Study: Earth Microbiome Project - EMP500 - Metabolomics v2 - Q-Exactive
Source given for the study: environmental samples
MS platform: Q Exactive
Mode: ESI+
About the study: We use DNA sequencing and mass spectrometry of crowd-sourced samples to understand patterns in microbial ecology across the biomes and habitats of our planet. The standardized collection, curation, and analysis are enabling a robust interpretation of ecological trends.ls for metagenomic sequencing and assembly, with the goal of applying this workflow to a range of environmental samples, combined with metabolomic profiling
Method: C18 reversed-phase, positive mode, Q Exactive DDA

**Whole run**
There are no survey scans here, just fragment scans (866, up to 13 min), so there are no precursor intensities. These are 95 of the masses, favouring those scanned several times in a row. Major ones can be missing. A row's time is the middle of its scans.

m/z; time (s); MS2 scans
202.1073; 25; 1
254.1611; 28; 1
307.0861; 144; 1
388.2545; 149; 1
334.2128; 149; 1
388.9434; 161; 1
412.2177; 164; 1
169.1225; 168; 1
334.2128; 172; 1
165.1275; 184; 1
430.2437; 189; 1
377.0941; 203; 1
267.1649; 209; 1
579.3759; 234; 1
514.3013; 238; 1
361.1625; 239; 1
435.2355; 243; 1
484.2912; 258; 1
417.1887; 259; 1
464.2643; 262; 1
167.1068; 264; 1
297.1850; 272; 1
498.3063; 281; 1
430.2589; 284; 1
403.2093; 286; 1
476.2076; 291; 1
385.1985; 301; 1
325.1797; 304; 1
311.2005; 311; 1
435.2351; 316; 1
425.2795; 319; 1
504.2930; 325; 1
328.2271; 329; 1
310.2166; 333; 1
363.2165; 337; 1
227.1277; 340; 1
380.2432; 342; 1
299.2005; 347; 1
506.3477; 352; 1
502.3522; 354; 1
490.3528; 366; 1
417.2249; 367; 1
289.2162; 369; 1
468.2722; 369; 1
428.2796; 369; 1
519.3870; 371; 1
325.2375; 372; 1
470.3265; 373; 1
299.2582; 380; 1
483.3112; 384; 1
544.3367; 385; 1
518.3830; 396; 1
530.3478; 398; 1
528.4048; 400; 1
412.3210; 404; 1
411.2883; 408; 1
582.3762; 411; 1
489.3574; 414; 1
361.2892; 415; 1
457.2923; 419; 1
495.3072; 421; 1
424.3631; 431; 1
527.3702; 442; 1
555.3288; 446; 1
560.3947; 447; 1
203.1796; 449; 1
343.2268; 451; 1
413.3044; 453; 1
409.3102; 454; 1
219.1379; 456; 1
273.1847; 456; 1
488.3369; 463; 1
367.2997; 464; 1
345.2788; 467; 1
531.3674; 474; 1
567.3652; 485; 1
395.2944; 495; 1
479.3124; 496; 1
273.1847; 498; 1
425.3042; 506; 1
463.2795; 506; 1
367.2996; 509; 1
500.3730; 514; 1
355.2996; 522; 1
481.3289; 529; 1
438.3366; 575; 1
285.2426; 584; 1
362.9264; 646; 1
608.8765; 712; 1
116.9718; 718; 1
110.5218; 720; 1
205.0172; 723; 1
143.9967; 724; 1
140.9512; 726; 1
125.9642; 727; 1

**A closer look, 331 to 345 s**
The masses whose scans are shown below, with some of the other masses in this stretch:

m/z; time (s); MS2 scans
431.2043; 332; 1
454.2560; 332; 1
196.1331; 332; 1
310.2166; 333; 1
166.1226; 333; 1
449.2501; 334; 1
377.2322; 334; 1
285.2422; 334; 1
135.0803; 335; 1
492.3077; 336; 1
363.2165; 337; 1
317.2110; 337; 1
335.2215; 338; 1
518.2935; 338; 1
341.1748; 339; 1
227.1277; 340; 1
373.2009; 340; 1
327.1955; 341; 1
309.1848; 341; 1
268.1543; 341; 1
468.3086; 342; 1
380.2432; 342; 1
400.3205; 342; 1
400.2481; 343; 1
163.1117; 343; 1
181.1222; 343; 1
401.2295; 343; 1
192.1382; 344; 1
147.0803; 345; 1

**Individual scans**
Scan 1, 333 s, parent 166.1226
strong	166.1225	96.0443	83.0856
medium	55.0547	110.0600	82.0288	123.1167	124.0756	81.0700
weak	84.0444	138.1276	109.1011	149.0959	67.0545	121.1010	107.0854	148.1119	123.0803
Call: Ion formula C10H16NO+; adduct and structure open. (p = 0.99).
Peaks:
166.1225 precursor
138.1276 C9H16N+ (loss of CO)
124.0756 C7H10NO+ (loss of C3H6)
123.1167 C9H15+ (loss of HNCO)
110.0600 C6H8NO+ (loss of C4H8)
109.1011 C8H13+ (loss of C2H3NO)
96.0443 C5H6NO+ (loss of C5H10)
84.0444 C4H6NO+ (loss of C6H10)
83.0856 C6H11+ (loss of C4H5NO)
82.0288 C4H4NO+ (loss of C6H12)
81.0700 C6H9+ (loss of C4H7NO)
55.0547 C4H7+

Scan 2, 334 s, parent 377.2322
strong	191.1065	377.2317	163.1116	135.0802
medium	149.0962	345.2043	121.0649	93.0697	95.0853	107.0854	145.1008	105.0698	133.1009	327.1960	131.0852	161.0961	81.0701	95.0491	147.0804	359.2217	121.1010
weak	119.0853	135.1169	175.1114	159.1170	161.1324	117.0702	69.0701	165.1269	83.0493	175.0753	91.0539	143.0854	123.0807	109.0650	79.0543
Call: Ion formula C22H33O5+; adduct and structure open. (p = 1.00).
Peaks:
377.2317 precursor
359.2217 C22H31O4+ (loss of H2O)
327.1960 C21H27O3+
191.1065 C12H15O2+
175.1114 C12H15O+
163.1116 C11H15O+
161.1324 C12H17+
161.0961 C11H13O+
159.1170 C12H15+
149.0962 C10H13O+
147.0804 C10H11O+
145.1008 C11H13+
135.1169 C10H15+
135.0802 C9H11O+
131.0852 C10H11+
121.0649 C8H9O+
119.0853 C9H11+
107.0854 C8H11+
105.0698 C8H9+
95.0853 C7H11+
95.0491 C6H7O+
93.0697 C7H9+
81.0701 C6H9+

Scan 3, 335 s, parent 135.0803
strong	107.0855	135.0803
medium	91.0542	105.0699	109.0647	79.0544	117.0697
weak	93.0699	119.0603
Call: Ion formula C9H11O+; adduct and structure open. (p = 1.00). Class: Benzene and substituted derivatives.
Peaks:
135.0803 precursor
117.0697 C9H9+ (loss of H2O)
109.0647 C7H9O+ (loss of C2H2)
107.0855 C8H11+ (loss of CO)
105.0699 C8H9+ (loss of CH2O)
93.0699 C7H9+ (loss of C2H2O)
91.0542 C7H7+ (loss of C2H4O)
79.0544 C6H7+ (loss of C3H4O)

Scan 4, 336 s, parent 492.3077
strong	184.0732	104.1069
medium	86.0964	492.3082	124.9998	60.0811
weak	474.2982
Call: Fragments are those of a lysophosphatidylcholine. Mass fits LPC 16:2, C24H46NO7P, as [M+H]+. The chain is known only by its carbons and double bonds.
Peaks:
492.3082 precursor
474.2982 C24H45NO6P+ (loss of H2O)
184.0732 C5H15NO4P+
124.9998 C2H6O4P+
104.1069 C5H14NO+
86.0964 C5H12N+
60.0811 C3H10N+

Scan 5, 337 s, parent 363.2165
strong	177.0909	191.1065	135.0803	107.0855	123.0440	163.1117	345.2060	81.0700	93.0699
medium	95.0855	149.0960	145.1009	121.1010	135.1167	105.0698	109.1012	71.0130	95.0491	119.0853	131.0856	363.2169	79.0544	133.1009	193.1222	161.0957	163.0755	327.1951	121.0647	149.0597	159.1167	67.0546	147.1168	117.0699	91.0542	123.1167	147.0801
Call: C21H31O5+; most likely C21H30O5 as [M+H]+. No structure assigned. (p = 0.81).
Peaks:
363.2169 precursor
345.2060 C21H29O4+ (loss of H2O)
327.1951 C21H27O3+ (loss of 2 H2O)
193.1222 C12H17O2+
191.1065 C12H15O2+
177.0909 C11H13O2+
163.1117 C11H15O+
163.0755 C10H11O2+
161.0957 C11H13O+
159.1167 C12H15+
149.0960 C10H13O+
149.0597 C9H9O2+
147.1168 C11H15+
147.0801 C10H11O+
145.1009 C11H13+
135.1167 C10H15+
135.0803 C9H11O+
131.0856 C10H11+
123.1167 C9H15+
123.0440 C7H7O2+
121.0647 C8H9O+
119.0853 C9H11+
117.0699 C9H9+
109.1012 C8H13+
107.0855 C8H11+
105.0698 C8H9+
95.0855 C7H11+
95.0491 C6H7O+
93.0699 C7H9+
91.0542 C7H7+
81.0700 C6H9+
79.0544 C6H7+
71.0130 C3H3O2+
67.0546 C5H7+

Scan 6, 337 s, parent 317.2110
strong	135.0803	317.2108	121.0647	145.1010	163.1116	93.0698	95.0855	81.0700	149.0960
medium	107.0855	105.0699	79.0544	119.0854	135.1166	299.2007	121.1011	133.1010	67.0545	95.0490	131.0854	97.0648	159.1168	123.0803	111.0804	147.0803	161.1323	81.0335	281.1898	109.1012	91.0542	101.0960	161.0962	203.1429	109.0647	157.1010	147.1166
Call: Ion formula C20H29O3+; adduct and structure open. (p = 1.00).
Peaks:
317.2108 precursor
299.2007 C20H27O2+ (loss of H2O)
281.1898 C20H25O+ (loss of 2 H2O)
203.1429 C14H19O+
163.1116 C11H15O+
161.1323 C12H17+
161.0962 C11H13O+
159.1168 C12H15+
157.1010 C12H13+
149.0960 C10H13O+
147.1166 C11H15+
147.0803 C10H11O+
145.1010 C11H13+
135.1166 C10H15+
135.0803 C9H11O+
131.0854 C10H11+
123.0803 C8H11O+
121.0647 C8H9O+
119.0854 C9H11+
111.0804 C7H11O+
109.1012 C8H13+
109.0647 C7H9O+
107.0855 C8H11+
105.0699 C8H9+
101.0960 C6H13O+
97.0648 C6H9O+
95.0855 C7H11+
95.0490 C6H7O+
93.0698 C7H9+
91.0542 C7H7+
81.0700 C6H9+
81.0335 C5H5O+
79.0544 C6H7+
67.0545 C5H7+

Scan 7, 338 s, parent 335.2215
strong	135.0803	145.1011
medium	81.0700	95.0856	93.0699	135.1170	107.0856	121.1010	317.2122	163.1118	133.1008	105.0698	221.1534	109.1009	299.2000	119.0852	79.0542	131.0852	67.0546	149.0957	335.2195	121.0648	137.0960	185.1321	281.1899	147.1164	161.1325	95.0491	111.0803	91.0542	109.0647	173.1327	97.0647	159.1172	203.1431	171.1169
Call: Ion formula C20H31O4+; adduct and structure open. (p = 1.00).
Peaks:
335.2195 precursor
317.2122 C20H29O3+ (loss of H2O)
299.2000 C20H27O2+ (loss of 2 H2O)
281.1899 C20H25O+ (loss of 3 H2O)
221.1534 C14H21O2+
203.1431 C14H19O+
185.1321 C14H17+
173.1327 C13H17+
171.1169 C13H15+
163.1118 C11H15O+
161.1325 C12H17+
159.1172 C12H15+
149.0957 C10H13O+
147.1164 C11H15+
145.1011 C11H13+
137.0960 C9H13O+
135.1170 C10H15+
135.0803 C9H11O+
131.0852 C10H11+
121.0648 C8H9O+
119.0852 C9H11+
111.0803 C7H11O+
109.1009 C8H13+
109.0647 C7H9O+
107.0856 C8H11+
105.0698 C8H9+
97.0647 C6H9O+
95.0856 C7H11+
95.0491 C6H7O+
93.0699 C7H9+
91.0542 C7H7+
81.0700 C6H9+
79.0542 C6H7+
67.0546 C5H7+

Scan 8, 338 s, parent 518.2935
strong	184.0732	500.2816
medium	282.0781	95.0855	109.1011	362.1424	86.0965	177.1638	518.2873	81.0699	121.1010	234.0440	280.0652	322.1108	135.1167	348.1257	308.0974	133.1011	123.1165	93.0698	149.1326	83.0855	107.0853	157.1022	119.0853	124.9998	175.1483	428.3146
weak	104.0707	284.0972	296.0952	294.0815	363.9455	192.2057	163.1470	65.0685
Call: Mass differences fit H2O to 500.2816. Formula candidates: C23H45NNaO10+, score 0.79. If right, neutral C23H45NO10, [M+Na]+. Assuming C23H45NNaO10+: assigned ions: 500.2816 C23H43NNaO9+, 362.1424 C13H25NNaO9+, 348.1257 C12H23NNaO9+, 322.1108 C10H21NNaO9+, 308.0974 C11H18NO9+, 296.0952 C8H19NNaO9+, 294.0815 C10H16NO9+, 284.0972 C9H18NO9+, 280.0652 C9H14NO9+, 177.1638 C13H21+, 175.1483 C13H19+, 157.1022 C12H13+, 149.1326 C11H17+, 135.1167 C10H15+, 123.1165 C9H15+, 119.0853 C9H11+, 109.1011 C8H13+, 107.0853 C8H11+, 104.0707 C4H10NO2+, 95.0855 C7H11+, 93.0698 C7H9+, 86.0965 C5H12N+, 83.0855 C6H11+, 81.0699 C6H9+. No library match.

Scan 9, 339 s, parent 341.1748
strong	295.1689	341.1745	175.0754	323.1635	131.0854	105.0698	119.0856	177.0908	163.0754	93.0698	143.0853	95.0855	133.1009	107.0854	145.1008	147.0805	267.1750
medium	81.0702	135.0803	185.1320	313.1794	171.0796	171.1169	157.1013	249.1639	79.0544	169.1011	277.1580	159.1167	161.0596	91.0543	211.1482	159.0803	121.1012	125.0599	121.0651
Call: Ion formula C21H25O4+; adduct and structure open. (p = 0.99).
Peaks:
341.1745 precursor
323.1635 C21H23O3+ (loss of H2O)
313.1794 C20H25O3+ (loss of CO)
295.1689 C20H23O2+ (loss of CH2O2)
277.1580 C20H21O+ (loss of CH2O2 + H2O)
267.1750 C19H23O+ (loss of C2H2O3)
249.1639 C19H21+ (loss of C2H4O4)
211.1482 C16H19+
185.1320 C14H17+
177.0908 C11H13O2+
175.0754 C11H11O2+
171.1169 C13H15+
171.0796 C12H11O+
169.1011 C13H13+
163.0754 C10H11O2+
161.0596 C10H9O2+
159.1167 C12H15+
159.0803 C11H11O+
157.1013 C12H13+
147.0805 C10H11O+
145.1008 C11H13+
143.0853 C11H11+
135.0803 C9H11O+
131.0854 C10H11+
125.0599 C7H9O2+
121.0651 C8H9O+
119.0856 C9H11+
107.0854 C8H11+
105.0698 C8H9+
95.0855 C7H11+
93.0698 C7H9+
91.0543 C7H7+
81.0702 C6H9+
79.0544 C6H7+

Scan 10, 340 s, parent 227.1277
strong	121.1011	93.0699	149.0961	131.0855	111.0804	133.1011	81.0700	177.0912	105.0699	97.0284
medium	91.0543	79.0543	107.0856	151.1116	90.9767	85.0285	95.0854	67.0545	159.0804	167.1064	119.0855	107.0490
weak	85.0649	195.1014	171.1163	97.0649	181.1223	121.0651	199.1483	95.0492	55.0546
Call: C12H19O4+; most likely C12H18O4 as [M+H]+. No structure assigned. (p = 0.84).
Peaks:
177.0912 C11H13O2+
167.1064 C10H15O2+ (loss of C2H4O2)
159.0804 C11H11O+
151.1116 C10H15O+ (loss of C2H4O3)
149.0961 C10H13O+ (loss of C2H6O3)
131.0855 C10H11+
119.0855 C9H11+
111.0804 C7H11O+
107.0856 C8H11+
107.0490 C7H7O+
105.0699 C8H9+
97.0284 C5H5O2+
95.0854 C7H11+
93.0699 C7H9+
91.0543 C7H7+
85.0649 C5H9O+
85.0285 C4H5O2+
81.0700 C6H9+
79.0543 C6H7+
67.0545 C5H7+

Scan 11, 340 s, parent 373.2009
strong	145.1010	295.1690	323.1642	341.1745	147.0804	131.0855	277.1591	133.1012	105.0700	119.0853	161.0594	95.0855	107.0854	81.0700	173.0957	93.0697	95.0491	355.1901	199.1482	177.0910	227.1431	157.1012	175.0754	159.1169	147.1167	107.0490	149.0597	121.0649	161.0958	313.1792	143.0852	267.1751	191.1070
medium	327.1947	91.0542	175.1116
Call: Ion formula C22H29O5+; adduct and structure open. (p = 1.00).
Peaks:
355.1901 C22H27O4+ (loss of H2O)
341.1745 C21H25O4+ (loss of CH4O)
327.1947 C21H27O3+ (loss of CH2O2)
323.1642 C21H23O3+
313.1792 C20H25O3+ (loss of C2H4O2)
295.1690 C20H23O2+ (loss of C2H6O3)
277.1591 C20H21O+
267.1751 C19H23O+
227.1431 C16H19O+
199.1482 C15H19+
191.1070 C12H15O2+
177.0910 C11H13O2+
175.1116 C12H15O+
175.0754 C11H11O2+
173.0957 C12H13O+
161.0958 C11H13O+
161.0594 C10H9O2+
159.1169 C12H15+
157.1012 C12H13+
149.0597 C9H9O2+
147.1167 C11H15+
147.0804 C10H11O+
145.1010 C11H13+
143.0852 C11H11+
131.0855 C10H11+
121.0649 C8H9O+
119.0853 C9H11+
107.0854 C8H11+
107.0490 C7H7O+
105.0700 C8H9+
95.0855 C7H11+
95.0491 C6H7O+
93.0697 C7H9+
91.0542 C7H7+
81.0700 C6H9+

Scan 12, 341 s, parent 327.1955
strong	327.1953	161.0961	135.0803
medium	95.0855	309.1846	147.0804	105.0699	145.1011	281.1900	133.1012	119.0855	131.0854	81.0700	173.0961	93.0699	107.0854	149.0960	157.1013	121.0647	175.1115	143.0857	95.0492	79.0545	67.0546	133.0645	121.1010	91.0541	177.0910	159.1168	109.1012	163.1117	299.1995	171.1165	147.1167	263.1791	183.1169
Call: Appears at about the same time as scan 5, and together they fit one molecule, C21H30O5, as [M+H]+ there and [M+H-2H2O]+ here. So this ion is probably C21H27O3+.
Peaks:
327.1953 precursor
309.1846 C21H25O2+ (loss of H2O)
299.1995 C20H27O2+ (loss of CO)
281.1900 C20H25O+ (loss of CH2O2)
263.1791 C20H23+ (loss of CH2O2 + H2O)
183.1169 C14H15+
177.0910 C11H13O2+
175.1115 C12H15O+
173.0961 C12H13O+
171.1165 C13H15+
163.1117 C11H15O+
161.0961 C11H13O+
159.1168 C12H15+
157.1013 C12H13+
149.0960 C10H13O+
147.1167 C11H15+
147.0804 C10H11O+
145.1011 C11H13+
143.0857 C11H11+
135.0803 C9H11O+
133.0645 C9H9O+
131.0854 C10H11+
121.0647 C8H9O+
119.0855 C9H11+
109.1012 C8H13+
107.0854 C8H11+
105.0699 C8H9+
95.0855 C7H11+
95.0492 C6H7O+
93.0699 C7H9+
91.0541 C7H7+
81.0700 C6H9+
79.0545 C6H7+
67.0546 C5H7+

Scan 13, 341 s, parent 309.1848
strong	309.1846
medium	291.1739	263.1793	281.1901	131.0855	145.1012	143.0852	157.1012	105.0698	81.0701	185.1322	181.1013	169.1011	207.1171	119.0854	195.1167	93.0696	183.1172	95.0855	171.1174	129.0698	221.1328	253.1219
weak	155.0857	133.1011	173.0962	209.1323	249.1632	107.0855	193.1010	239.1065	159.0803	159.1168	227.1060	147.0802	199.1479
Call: Ion formula C21H25O2+; adduct and structure open. (p = 1.00).
Peaks:
309.1846 precursor
291.1739 C21H23O+ (loss of H2O)
281.1901 C20H25O+ (loss of CO)
263.1793 C20H23+ (loss of CH2O2)
253.1219 C17H17O2+ (loss of C4H8)
249.1632 C19H21+ (loss of C2H4O2)
239.1065 C16H15O2+ (loss of C5H10)
227.1060 C15H15O2+ (loss of C6H10)
221.1328 C17H17+ (loss of C4H8O2)
209.1323 C16H17+
207.1171 C16H15+
199.1479 C15H19+
195.1167 C15H15+
193.1010 C15H13+
185.1322 C14H17+
183.1172 C14H15+
181.1013 C14H13+
173.0962 C12H13O+
171.1174 C13H15+
169.1011 C13H13+
159.1168 C12H15+
159.0803 C11H11O+
157.1012 C12H13+
155.0857 C12H11+
147.0802 C10H11O+
145.1012 C11H13+
143.0852 C11H11+
131.0855 C10H11+
129.0698 C10H9+
119.0854 C9H11+
107.0855 C8H11+
105.0698 C8H9+
95.0855 C7H11+
93.0696 C7H9+
81.0701 C6H9+

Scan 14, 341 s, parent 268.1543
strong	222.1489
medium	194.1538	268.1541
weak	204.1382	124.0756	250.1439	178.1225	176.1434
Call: C14H22NO4+; most likely C14H21NO4 as [M+H]+. No structure assigned. (p = 0.85).
Peaks:
268.1541 precursor
222.1489 C13H20NO2+ (loss of CH2O2)
194.1538 C12H20NO+ (loss of C2H2O3)

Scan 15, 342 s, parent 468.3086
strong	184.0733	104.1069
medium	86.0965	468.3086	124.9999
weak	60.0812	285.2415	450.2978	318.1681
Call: lysophosphatidylcholine; LPC 14:0; C22H46NO7P; [M+H]+. Branching and the place of the chain on the backbone are not determined.
Peaks:
468.3086 precursor
184.0733 C5H15NO4P+
124.9999 C2H6O4P+
104.1069 C5H14NO+
86.0965 C5H12N+
60.0812 C3H10N+

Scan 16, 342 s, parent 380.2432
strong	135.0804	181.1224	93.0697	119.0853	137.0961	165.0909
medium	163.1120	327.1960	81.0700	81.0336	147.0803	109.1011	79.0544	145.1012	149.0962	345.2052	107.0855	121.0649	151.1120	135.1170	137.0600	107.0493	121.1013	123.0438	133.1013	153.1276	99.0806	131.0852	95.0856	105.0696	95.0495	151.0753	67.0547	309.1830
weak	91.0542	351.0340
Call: Ion formula C21H34NO5+; adduct and structure open. (p = 1.00).
Peaks:
345.2052 C21H29O4+ (loss of H2O + NH3)
327.1960 C21H27O3+ (loss of 2 H2O + NH3)
181.1224 C11H17O2+
165.0909 C10H13O2+
163.1120 C11H15O+
153.1276 C10H17O+
151.1120 C10H15O+
151.0753 C9H11O2+
149.0962 C10H13O+
147.0803 C10H11O+
145.1012 C11H13+
137.0961 C9H13O+
137.0600 C8H9O2+
135.1170 C10H15+
135.0804 C9H11O+
131.0852 C10H11+
123.0438 C7H7O2+
121.0649 C8H9O+
119.0853 C9H11+
109.1011 C8H13+
107.0855 C8H11+
107.0493 C7H7O+
105.0696 C8H9+
99.0806 C6H11O+
95.0856 C7H11+
95.0495 C6H7O+
93.0697 C7H9+
91.0542 C7H7+
81.0700 C6H9+
81.0336 C5H5O+
79.0544 C6H7+
67.0547 C5H7+

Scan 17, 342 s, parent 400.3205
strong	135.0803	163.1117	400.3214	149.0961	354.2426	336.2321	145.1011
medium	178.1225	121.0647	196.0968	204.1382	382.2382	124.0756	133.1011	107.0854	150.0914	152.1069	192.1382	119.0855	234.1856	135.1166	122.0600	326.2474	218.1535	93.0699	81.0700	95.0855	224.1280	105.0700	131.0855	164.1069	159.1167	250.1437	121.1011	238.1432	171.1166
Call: Best ion formula, uncertain: C26H42NO2+. This ion alone may not settle the call. (p = 0.64).
Peaks:
400.3214 precursor
326.2474 C22H32NO+ (loss of C4H10O)
234.1856 C15H24NO+
218.1535 C14H20NO+
204.1382 C13H18NO+
192.1382 C12H18NO+
178.1225 C11H16NO+
171.1166 C13H15+
164.1069 C10H14NO+
163.1117 C11H15O+
159.1167 C12H15+
152.1069 C9H14NO+
150.0914 C9H12NO+
149.0961 C10H13O+
145.1011 C11H13+
135.1166 C10H15+
135.0803 C9H11O+
131.0855 C10H11+
124.0756 C7H10NO+
122.0600 C7H8NO+
121.0647 C8H9O+
119.0855 C9H11+
107.0854 C8H11+
105.0700 C8H9+
95.0855 C7H11+
93.0699 C7H9+
81.0700 C6H9+

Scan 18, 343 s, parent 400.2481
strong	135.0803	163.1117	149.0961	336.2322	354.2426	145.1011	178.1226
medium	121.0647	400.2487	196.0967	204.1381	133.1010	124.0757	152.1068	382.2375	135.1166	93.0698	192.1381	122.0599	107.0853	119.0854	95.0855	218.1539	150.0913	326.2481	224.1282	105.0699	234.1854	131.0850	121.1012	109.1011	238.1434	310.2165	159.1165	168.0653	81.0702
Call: Ion formula C24H34NO4+; adduct and structure open. (p = 1.00).
Peaks:
400.2487 precursor
382.2375 C24H32NO3+ (loss of H2O)
354.2426 C23H32NO2+ (loss of CH2O2)
336.2322 C23H30NO+ (loss of CH2O2 + H2O)
326.2481 C22H32NO+ (loss of C2H2O3)
310.2165 C21H28NO+ (loss of C3H6O3)
238.1434 C13H20NO3+
234.1854 C15H24NO+
224.1282 C12H18NO3+
218.1539 C14H20NO+
204.1381 C13H18NO+
196.0967 C10H14NO3+
192.1381 C12H18NO+
178.1226 C11H16NO+
168.0653 C8H10NO3+
163.1117 C11H15O+
159.1165 C12H15+
152.1068 C9H14NO+
150.0913 C9H12NO+
149.0961 C10H13O+
145.1011 C11H13+
135.1166 C10H15+
135.0803 C9H11O+
131.0850 C10H11+
124.0757 C7H10NO+
122.0599 C7H8NO+
121.0647 C8H9O+
119.0854 C9H11+
109.1011 C8H13+
107.0853 C8H11+
105.0699 C8H9+
95.0855 C7H11+
93.0698 C7H9+
81.0702 C6H9+

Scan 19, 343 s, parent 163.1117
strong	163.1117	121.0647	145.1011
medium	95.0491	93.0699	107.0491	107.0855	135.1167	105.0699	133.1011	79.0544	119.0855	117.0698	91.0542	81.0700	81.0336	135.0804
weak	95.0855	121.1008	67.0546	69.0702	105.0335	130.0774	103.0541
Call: Ion formula C11H15O+; adduct and structure open. (p = 1.00).
Peaks:
163.1117 precursor
145.1011 C11H13+ (loss of H2O)
135.1167 C10H15+ (loss of CO)
135.0804 C9H11O+ (loss of C2H4)
121.0647 C8H9O+ (loss of C3H6)
119.0855 C9H11+ (loss of C2H4O)
117.0698 C9H9+ (loss of C2H6O)
107.0855 C8H11+ (loss of C3H4O)
107.0491 C7H7O+ (loss of C4H8)
105.0699 C8H9+ (loss of C3H6O)
95.0855 C7H11+ (loss of C4H4O)
95.0491 C6H7O+ (loss of C5H8)
93.0699 C7H9+ (loss of C4H6O)
91.0542 C7H7+ (loss of C4H8O)
81.0700 C6H9+ (loss of C5H6O)
81.0336 C5H5O+ (loss of C6H10)
79.0544 C6H7+ (loss of C5H8O)

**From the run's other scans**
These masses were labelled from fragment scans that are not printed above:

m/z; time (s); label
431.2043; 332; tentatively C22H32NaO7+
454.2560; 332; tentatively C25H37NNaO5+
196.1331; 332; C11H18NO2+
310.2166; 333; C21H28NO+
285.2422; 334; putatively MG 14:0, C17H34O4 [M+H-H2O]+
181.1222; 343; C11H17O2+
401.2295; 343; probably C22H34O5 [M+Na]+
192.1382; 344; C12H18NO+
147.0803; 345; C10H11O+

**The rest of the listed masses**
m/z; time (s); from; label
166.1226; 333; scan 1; C10H16NO+
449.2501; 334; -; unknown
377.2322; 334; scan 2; C22H33O5+
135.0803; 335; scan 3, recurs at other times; C9H11O+ (perhaps background, or a peak's tail)
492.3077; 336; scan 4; LPC 16:2, C24H46NO7P [M+H]+
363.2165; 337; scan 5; probably C21H30O5 [M+H]+
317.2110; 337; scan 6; C20H29O3+
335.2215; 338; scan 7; C20H31O4+
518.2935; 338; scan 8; unknown
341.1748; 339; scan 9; C21H25O4+
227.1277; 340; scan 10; probably C12H18O4 [M+H]+
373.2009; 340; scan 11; C22H29O5+
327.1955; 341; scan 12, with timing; probably [M+H-2H2O]+ of the molecule that gives 363.2165 (C21H30O5)
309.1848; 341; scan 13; C21H25O2+
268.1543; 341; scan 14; probably C14H21NO4 [M+H]+
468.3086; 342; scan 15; LPC 14:0, C22H46NO7P [M+H]+
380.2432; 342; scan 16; C21H34NO5+
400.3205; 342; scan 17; tentatively C26H42NO2+
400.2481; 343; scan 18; C24H34NO4+
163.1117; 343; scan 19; C11H15O+

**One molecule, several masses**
- At 337 s, 2 masses probably come from one molecule, C21H30O5: 363.2165 [M+H]+ and 327.1955 [M+H-2H2O]+.